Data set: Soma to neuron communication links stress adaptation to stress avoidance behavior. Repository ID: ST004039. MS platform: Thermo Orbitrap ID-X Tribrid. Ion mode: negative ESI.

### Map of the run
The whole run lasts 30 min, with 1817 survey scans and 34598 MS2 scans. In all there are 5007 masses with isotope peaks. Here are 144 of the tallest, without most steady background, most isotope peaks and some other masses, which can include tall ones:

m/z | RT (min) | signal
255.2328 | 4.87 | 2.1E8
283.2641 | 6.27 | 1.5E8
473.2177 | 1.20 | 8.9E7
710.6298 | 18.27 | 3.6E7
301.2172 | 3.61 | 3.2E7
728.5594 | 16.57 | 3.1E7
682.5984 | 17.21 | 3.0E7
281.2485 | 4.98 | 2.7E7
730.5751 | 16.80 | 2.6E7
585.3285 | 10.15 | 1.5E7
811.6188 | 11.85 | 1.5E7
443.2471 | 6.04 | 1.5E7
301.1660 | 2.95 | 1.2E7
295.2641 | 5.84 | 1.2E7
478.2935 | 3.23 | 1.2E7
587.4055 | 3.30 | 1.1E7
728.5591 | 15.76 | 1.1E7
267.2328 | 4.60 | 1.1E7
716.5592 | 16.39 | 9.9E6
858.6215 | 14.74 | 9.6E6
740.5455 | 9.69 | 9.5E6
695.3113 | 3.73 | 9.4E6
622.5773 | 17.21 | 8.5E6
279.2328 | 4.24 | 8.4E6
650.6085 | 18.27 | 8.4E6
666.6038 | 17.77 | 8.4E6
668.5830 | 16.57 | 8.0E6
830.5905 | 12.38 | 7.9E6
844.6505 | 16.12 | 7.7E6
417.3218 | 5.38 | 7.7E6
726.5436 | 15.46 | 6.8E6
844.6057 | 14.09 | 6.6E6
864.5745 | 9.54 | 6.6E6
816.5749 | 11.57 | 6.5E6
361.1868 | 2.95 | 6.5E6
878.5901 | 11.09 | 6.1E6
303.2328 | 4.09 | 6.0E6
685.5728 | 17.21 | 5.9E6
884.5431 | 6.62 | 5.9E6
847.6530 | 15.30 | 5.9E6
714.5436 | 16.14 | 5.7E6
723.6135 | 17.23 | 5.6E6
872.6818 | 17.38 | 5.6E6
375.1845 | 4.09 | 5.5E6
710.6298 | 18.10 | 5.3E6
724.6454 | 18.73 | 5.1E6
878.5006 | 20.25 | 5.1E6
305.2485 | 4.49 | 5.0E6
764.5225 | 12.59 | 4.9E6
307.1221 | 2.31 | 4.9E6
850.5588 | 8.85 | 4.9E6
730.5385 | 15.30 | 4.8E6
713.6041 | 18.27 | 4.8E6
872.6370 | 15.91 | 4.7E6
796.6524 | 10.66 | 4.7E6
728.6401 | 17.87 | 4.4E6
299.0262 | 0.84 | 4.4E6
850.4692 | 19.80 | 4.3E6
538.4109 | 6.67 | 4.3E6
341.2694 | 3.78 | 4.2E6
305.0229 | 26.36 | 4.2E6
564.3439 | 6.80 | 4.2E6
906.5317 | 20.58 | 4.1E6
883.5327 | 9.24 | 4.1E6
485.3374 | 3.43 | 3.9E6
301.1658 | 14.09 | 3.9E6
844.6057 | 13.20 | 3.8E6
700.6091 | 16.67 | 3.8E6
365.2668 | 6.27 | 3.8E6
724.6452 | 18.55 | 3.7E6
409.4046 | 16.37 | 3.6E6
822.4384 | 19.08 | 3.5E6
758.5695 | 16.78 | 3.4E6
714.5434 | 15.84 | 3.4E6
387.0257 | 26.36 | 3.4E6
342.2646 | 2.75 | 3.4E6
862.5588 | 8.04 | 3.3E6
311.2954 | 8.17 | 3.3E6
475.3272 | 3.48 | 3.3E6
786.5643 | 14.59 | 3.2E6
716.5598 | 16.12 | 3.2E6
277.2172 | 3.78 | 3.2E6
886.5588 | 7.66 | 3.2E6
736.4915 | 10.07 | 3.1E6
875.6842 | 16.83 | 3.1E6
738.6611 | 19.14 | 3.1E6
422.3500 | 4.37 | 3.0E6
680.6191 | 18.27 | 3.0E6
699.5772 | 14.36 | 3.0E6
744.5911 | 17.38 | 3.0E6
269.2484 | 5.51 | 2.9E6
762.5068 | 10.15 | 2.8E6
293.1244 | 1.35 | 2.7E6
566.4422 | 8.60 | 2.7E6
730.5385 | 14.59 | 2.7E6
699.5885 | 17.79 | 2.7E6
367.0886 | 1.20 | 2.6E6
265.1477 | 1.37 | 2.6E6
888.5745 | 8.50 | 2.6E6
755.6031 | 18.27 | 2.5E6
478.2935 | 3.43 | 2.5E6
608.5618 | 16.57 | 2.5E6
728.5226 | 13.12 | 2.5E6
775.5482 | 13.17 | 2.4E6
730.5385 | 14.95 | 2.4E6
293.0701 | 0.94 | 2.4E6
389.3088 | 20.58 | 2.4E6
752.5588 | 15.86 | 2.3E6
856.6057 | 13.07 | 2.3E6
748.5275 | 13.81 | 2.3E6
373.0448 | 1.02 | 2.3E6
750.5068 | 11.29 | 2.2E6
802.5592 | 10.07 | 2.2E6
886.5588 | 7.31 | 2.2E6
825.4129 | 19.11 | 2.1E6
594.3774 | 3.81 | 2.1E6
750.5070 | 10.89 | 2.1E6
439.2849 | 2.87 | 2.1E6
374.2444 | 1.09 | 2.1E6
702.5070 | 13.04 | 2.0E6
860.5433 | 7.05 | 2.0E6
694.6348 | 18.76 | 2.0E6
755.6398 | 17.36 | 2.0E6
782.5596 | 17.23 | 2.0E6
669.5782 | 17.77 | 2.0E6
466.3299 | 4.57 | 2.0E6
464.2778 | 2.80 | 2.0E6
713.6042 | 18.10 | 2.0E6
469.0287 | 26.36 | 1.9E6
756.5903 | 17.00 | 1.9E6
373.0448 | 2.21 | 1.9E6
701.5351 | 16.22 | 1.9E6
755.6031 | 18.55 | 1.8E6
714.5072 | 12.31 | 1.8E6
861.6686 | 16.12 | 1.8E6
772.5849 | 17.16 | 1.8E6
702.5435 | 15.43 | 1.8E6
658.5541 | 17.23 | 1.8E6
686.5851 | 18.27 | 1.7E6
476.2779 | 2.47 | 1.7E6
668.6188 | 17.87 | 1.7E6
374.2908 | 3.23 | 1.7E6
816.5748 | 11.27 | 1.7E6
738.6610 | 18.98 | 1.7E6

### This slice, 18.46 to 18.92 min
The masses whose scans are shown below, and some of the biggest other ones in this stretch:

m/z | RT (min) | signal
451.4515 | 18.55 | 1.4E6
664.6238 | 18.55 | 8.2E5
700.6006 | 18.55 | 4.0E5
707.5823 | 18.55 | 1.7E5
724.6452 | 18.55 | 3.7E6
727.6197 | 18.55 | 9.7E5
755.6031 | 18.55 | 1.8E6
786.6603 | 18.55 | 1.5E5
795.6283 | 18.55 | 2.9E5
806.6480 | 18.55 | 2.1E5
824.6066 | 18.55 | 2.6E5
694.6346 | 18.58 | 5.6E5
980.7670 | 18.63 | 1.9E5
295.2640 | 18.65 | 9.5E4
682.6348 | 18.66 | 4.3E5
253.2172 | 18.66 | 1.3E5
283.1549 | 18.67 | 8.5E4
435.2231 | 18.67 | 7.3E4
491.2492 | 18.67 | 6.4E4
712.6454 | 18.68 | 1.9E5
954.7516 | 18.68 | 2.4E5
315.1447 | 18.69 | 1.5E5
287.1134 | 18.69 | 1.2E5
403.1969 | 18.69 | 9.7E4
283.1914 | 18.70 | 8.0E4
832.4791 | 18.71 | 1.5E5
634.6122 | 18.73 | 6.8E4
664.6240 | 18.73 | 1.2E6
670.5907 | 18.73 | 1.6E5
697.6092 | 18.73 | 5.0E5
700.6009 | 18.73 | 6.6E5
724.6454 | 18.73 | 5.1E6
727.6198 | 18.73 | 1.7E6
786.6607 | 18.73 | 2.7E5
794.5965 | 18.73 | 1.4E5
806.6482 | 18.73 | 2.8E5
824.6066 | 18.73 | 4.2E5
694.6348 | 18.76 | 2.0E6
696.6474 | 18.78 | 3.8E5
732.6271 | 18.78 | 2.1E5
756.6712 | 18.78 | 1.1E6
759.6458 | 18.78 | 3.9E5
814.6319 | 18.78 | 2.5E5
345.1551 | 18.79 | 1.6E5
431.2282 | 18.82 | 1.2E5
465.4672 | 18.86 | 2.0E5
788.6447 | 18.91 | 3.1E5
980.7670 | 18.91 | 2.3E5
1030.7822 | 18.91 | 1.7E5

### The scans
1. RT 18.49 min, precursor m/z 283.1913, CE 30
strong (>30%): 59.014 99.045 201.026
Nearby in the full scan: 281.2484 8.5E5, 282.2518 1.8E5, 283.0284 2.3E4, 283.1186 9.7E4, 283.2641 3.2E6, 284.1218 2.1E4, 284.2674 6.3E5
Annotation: Ion formula probably C16H27O4-. Another ion of the same compound would help confirm this. The spectrum may be mixed.
Peaks: 99.045 C5H7O2-; 59.014 C2H3O2-

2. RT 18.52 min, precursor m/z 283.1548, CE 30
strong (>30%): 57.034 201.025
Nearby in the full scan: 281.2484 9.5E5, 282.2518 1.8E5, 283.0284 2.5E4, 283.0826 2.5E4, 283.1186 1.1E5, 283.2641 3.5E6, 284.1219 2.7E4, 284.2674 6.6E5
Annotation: Ion formula probably C15H23O5-. This scan alone may not settle the call. The spectrum may be mixed.

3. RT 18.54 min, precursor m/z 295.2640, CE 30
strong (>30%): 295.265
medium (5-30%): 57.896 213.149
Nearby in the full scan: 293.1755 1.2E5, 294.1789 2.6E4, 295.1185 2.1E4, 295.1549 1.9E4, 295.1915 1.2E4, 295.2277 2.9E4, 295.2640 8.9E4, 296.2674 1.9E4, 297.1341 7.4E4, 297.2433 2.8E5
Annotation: Ion formula probably C19H35O2-. May be an in-source fragment.

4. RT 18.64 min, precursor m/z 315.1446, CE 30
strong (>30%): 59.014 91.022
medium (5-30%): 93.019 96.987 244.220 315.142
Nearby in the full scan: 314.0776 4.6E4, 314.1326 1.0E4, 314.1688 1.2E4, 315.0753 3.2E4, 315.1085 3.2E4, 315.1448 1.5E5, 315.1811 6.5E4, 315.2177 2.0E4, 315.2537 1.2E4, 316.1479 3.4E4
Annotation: Ion formula probably C15H23O7-. This scan alone may not settle the call. The spectrum may be mixed.
Peaks: 315.142 C15H23O7- (precursor); 93.019 C2H5O4-; 59.014 C2H3O2-

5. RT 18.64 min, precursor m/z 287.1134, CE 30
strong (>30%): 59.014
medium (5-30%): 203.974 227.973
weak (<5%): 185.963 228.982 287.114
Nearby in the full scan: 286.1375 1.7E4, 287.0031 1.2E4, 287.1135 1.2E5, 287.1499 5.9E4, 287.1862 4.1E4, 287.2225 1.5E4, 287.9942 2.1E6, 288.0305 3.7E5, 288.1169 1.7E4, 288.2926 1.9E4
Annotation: Ion formula probably C13H19O7-. The spectrum may be mixed.
Peaks: 287.114 C13H19O7- (precursor); 59.014 C2H3O2-

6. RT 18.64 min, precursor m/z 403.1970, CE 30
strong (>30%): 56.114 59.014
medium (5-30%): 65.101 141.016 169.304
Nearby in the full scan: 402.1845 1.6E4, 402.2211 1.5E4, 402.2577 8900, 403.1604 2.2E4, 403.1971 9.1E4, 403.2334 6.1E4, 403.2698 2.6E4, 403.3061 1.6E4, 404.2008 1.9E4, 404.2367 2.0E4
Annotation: Composition C19H31O9-; not identified further. This scan alone may not settle the call. Much of the strong signal is not assigned to this ion. The spectrum may be mixed.

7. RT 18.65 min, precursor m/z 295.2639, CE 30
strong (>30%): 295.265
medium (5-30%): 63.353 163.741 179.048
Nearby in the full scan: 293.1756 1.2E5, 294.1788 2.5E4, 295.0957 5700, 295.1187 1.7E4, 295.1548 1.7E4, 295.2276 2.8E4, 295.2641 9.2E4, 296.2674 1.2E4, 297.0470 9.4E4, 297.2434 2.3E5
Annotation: Composition C19H35O2-; not identified further. May be an in-source fragment.

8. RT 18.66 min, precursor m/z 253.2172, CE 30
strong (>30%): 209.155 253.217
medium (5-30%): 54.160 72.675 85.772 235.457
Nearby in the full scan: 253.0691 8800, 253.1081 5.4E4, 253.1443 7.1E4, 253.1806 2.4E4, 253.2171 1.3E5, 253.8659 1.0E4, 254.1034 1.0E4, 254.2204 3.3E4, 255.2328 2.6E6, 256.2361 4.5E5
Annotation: Composition C16H29O2-; not identified further. This scan alone may not settle the call. The spectrum may be mixed.
Peaks: 253.217 C16H29O2- (precursor); 209.155 C13H21O2-

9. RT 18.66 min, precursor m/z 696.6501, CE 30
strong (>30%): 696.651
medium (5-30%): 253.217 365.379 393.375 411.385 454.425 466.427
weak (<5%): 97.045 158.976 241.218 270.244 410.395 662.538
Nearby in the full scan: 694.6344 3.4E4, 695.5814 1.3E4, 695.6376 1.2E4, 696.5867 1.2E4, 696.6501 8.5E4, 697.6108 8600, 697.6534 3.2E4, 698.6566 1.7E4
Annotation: Composition C43H86NO5-; not identified further. Class: Sphingolipids.
Peaks: 696.651 C43H86NO5- (precursor); 466.427 C29H56NO3-; 454.425 C28H56NO3-; 411.385 C26H51O3-; 393.375 C26H49O2-; 365.379 C25H49O-; 270.244 C16H32NO2-; 253.217 C16H29O2-

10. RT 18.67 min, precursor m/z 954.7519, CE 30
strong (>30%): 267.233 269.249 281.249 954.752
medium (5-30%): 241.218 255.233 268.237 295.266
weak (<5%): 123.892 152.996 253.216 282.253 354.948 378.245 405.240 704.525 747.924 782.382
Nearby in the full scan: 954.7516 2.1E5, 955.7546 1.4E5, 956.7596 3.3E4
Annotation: Ion formula probably C55H105NO9P-.
Structure candidates for C55H106NO9P [M-H]-, most likely first: CCCCCCCCC=CCCCCCCCC(=O)NCCOP(=O)(O)OCC(COC(=O)CCCCCCCCCCCCCCCC)OC(=O)CCCCCCCCCCCCCC: 0.16; CCCCCCCC=CCCCCCCCC(=O)OC(COC(=O)CCCCCCCCCCCCCCCC)COP(=O)(O)OCCNC(=O)CCCCCCCCCCCCCCC (in silico): 0.11; something else: 0.73
Peaks: 954.752 C55H105NO9P- (precursor); 704.525 C38H75NO8P-; 281.249 C18H33O2-; 269.249 C17H33O2-; 267.233 C17H31O2-; 255.233 C16H31O2-; 241.218 C15H29O2-

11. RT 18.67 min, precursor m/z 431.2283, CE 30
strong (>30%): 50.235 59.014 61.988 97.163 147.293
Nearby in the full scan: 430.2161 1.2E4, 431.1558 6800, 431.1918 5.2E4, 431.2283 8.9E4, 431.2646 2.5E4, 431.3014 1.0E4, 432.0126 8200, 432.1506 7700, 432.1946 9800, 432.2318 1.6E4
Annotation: Composition C21H35O9-; not identified further. This scan alone may not settle the call. Much of the strong signal is not assigned to this ion. The spectrum may be mixed.

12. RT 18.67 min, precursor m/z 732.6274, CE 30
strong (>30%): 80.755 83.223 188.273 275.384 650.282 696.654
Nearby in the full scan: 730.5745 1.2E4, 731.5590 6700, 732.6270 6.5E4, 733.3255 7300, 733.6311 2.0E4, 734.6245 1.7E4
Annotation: Composition C43H87ClNO5-; not identified further. This scan alone may not settle the call. Much of the strong signal is not assigned to this ion.

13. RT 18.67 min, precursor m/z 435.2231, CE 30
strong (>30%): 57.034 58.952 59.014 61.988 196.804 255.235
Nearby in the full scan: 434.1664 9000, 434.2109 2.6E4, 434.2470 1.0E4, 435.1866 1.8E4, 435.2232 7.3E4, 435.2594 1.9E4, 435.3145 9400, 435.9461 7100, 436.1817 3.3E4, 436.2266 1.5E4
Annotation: Ion formula probably C20H35O10-. This scan alone may not settle the call.

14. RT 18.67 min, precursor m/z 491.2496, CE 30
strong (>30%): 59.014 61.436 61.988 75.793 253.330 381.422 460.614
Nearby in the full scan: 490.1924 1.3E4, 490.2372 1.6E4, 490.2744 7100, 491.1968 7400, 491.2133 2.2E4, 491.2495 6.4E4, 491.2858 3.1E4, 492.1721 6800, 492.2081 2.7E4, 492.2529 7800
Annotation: Ion formula probably C23H39O11-. Another ion of the same compound would help confirm this. Much of the strong signal is not assigned to this ion. The spectrum may be mixed.

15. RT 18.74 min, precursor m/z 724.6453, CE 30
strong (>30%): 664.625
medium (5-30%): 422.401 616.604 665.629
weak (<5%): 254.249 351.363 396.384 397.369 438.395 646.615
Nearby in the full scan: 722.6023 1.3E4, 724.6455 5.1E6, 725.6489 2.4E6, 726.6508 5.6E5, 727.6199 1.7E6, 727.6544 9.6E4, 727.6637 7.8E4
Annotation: C44H86NO6-; most likely C42H83NO4 as [M+CH3COO]-. No structure assigned. Class: Sphingolipids.
Peaks: 664.625 C42H82NO4-; 616.604 C41H78NO2-; 422.401 C27H52NO2-; 351.363 C24H47O-; 254.249 C16H32NO-

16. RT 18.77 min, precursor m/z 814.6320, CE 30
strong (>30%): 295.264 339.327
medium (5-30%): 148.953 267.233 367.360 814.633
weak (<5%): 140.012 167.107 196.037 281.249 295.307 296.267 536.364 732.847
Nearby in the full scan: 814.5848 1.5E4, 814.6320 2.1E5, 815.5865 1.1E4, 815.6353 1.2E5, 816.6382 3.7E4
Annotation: PE 19:1_22:0, C46H90NO8P, [M-H]-; phosphatidylethanolamine by its class-specific fragments.
Peaks: 814.633 C46H89NO8P- (precursor); 339.327 C22H43O2-; 295.264 C19H35O2-; 267.233 C17H31O2-; 140.012 C2H7NO4P-

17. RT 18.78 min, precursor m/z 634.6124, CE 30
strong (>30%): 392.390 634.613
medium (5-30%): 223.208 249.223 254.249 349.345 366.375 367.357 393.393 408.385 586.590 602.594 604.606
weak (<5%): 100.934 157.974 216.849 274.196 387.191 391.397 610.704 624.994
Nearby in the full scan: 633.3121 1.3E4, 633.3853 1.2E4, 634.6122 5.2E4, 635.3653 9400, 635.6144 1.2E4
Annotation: C41H80NO3-; most likely C41H81NO3 as [M-H]-. No structure assigned. Class: Sphingolipids.
Peaks: 634.613 C41H80NO3- (precursor); 408.385 C26H50NO2-; 392.390 C26H50NO-; 367.357 C24H47O2-; 254.249 C16H32NO-; 249.223 C17H29O-; 223.208 C15H27O-

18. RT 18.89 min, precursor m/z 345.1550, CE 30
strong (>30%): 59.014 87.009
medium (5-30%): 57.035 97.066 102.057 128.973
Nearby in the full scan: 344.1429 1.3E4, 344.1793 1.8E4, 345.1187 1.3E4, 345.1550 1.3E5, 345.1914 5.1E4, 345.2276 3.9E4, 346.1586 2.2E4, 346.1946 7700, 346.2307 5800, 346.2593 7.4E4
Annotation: Ion formula probably C16H25O8-.
Peaks: 97.066 C6H9O-; 87.009 C3H3O3-; 59.014 C2H3O2-; 57.035 C3H5O-

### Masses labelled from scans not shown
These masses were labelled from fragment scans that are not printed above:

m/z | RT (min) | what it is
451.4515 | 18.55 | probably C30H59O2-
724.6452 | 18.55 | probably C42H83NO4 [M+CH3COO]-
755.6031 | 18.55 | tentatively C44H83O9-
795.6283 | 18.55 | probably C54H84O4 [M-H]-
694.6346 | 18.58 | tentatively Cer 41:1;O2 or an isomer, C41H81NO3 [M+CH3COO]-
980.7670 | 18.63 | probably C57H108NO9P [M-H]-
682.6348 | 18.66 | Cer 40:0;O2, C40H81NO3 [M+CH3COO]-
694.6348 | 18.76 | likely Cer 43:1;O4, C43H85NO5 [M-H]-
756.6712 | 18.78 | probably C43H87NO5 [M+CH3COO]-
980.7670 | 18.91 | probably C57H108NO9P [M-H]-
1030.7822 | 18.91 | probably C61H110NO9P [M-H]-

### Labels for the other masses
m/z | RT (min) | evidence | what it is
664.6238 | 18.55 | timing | probably [M-H]- of the molecule that gives 724.6452 (C42H83NO4)
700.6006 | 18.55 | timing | probably [M+Cl]- of the molecule that gives 724.6452 (C42H83NO4)
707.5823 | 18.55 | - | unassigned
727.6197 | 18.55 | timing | probably [M+NO3]- of the molecule that gives 724.6452 (C42H83NO4)
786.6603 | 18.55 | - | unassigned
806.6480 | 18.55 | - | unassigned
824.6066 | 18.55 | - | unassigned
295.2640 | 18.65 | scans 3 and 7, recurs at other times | tentatively C19H35O2- (perhaps background, or a peak's tail)
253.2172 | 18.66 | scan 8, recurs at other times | probably C16H29O2- (the spectrum may be mixed) (perhaps background, or a peak's tail)
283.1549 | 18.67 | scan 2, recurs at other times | tentatively C15H23O5- (the spectrum may be mixed) (perhaps background, or a peak's tail)
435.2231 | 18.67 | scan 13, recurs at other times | tentatively C20H35O10- (perhaps background, or a peak's tail)
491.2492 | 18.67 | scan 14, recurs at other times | tentatively C23H39O11- (the spectrum may be mixed) (perhaps background, or a peak's tail)
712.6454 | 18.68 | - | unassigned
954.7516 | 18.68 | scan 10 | tentatively C55H105NO9P-
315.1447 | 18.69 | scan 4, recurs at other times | tentatively C15H23O7- (the spectrum may be mixed) (perhaps background, or a peak's tail)
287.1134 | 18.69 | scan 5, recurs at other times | tentatively C13H19O7- (the spectrum may be mixed) (perhaps background, or a peak's tail)
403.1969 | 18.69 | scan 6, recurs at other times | probably C19H31O9- (the spectrum may be mixed) (perhaps background, or a peak's tail)
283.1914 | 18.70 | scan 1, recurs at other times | tentatively C16H27O4- (the spectrum may be mixed) (perhaps background, or a peak's tail)
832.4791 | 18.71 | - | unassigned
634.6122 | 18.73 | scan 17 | probably C41H81NO3 [M-H]-
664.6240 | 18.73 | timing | probably [M-H]- of the molecule that gives 724.6454 (C42H83NO4)
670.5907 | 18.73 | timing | probably [M+Cl]- of the molecule that gives 634.6122 (C41H81NO3)
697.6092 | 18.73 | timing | probably [M+NO3]- of the molecule that gives 634.6122 (C41H81NO3)
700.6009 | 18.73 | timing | probably [M+Cl]- of the molecule that gives 724.6454 (C42H83NO4)
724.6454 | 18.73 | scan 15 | probably C42H83NO4 [M+CH3COO]-
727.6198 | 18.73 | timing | probably [M+NO3]- of the molecule that gives 724.6454 (C42H83NO4)
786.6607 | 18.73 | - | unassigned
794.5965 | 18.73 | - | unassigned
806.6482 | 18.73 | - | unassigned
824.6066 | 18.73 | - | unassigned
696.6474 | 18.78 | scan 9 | C43H86NO5-
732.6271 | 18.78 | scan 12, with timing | probably [M+Cl]- of the molecule that gives 756.6712 (C43H87NO5)
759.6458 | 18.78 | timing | probably [M+NO3]- of the molecule that gives 756.6712 (C43H87NO5)
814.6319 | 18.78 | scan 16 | PE 19:1_22:0, C46H90NO8P [M-H]-
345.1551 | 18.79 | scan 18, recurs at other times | tentatively C16H25O8- (perhaps background, or a peak's tail)
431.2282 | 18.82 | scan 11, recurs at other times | probably C21H35O9- (the spectrum may be mixed) (perhaps background, or a peak's tail)
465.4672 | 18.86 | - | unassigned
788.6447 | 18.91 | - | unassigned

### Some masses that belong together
- At 18.55 min, 4 masses probably come from one molecule, C42H83NO4: 724.6452 [M+CH3COO]-, 664.6238 [M-H]-, 700.6006 [M+Cl]- and 727.6197 [M+NO3]-.
- At 18.73 min, 4 masses probably come from one molecule, C42H83NO4: 724.6454 [M+CH3COO]-, 664.6240 [M-H]-, 700.6009 [M+Cl]- and 727.6198 [M+NO3]-.
- At 18.73 min, 3 masses probably come from one molecule, C41H81NO3: 634.6122 [M-H]-, 670.5907 [M+Cl]- and 697.6092 [M+NO3]-.
- At 18.78 min, 3 masses probably come from one molecule, C43H87NO5: 756.6712 [M+CH3COO]-, 732.6271 [M+Cl]- and 759.6458 [M+NO3]-.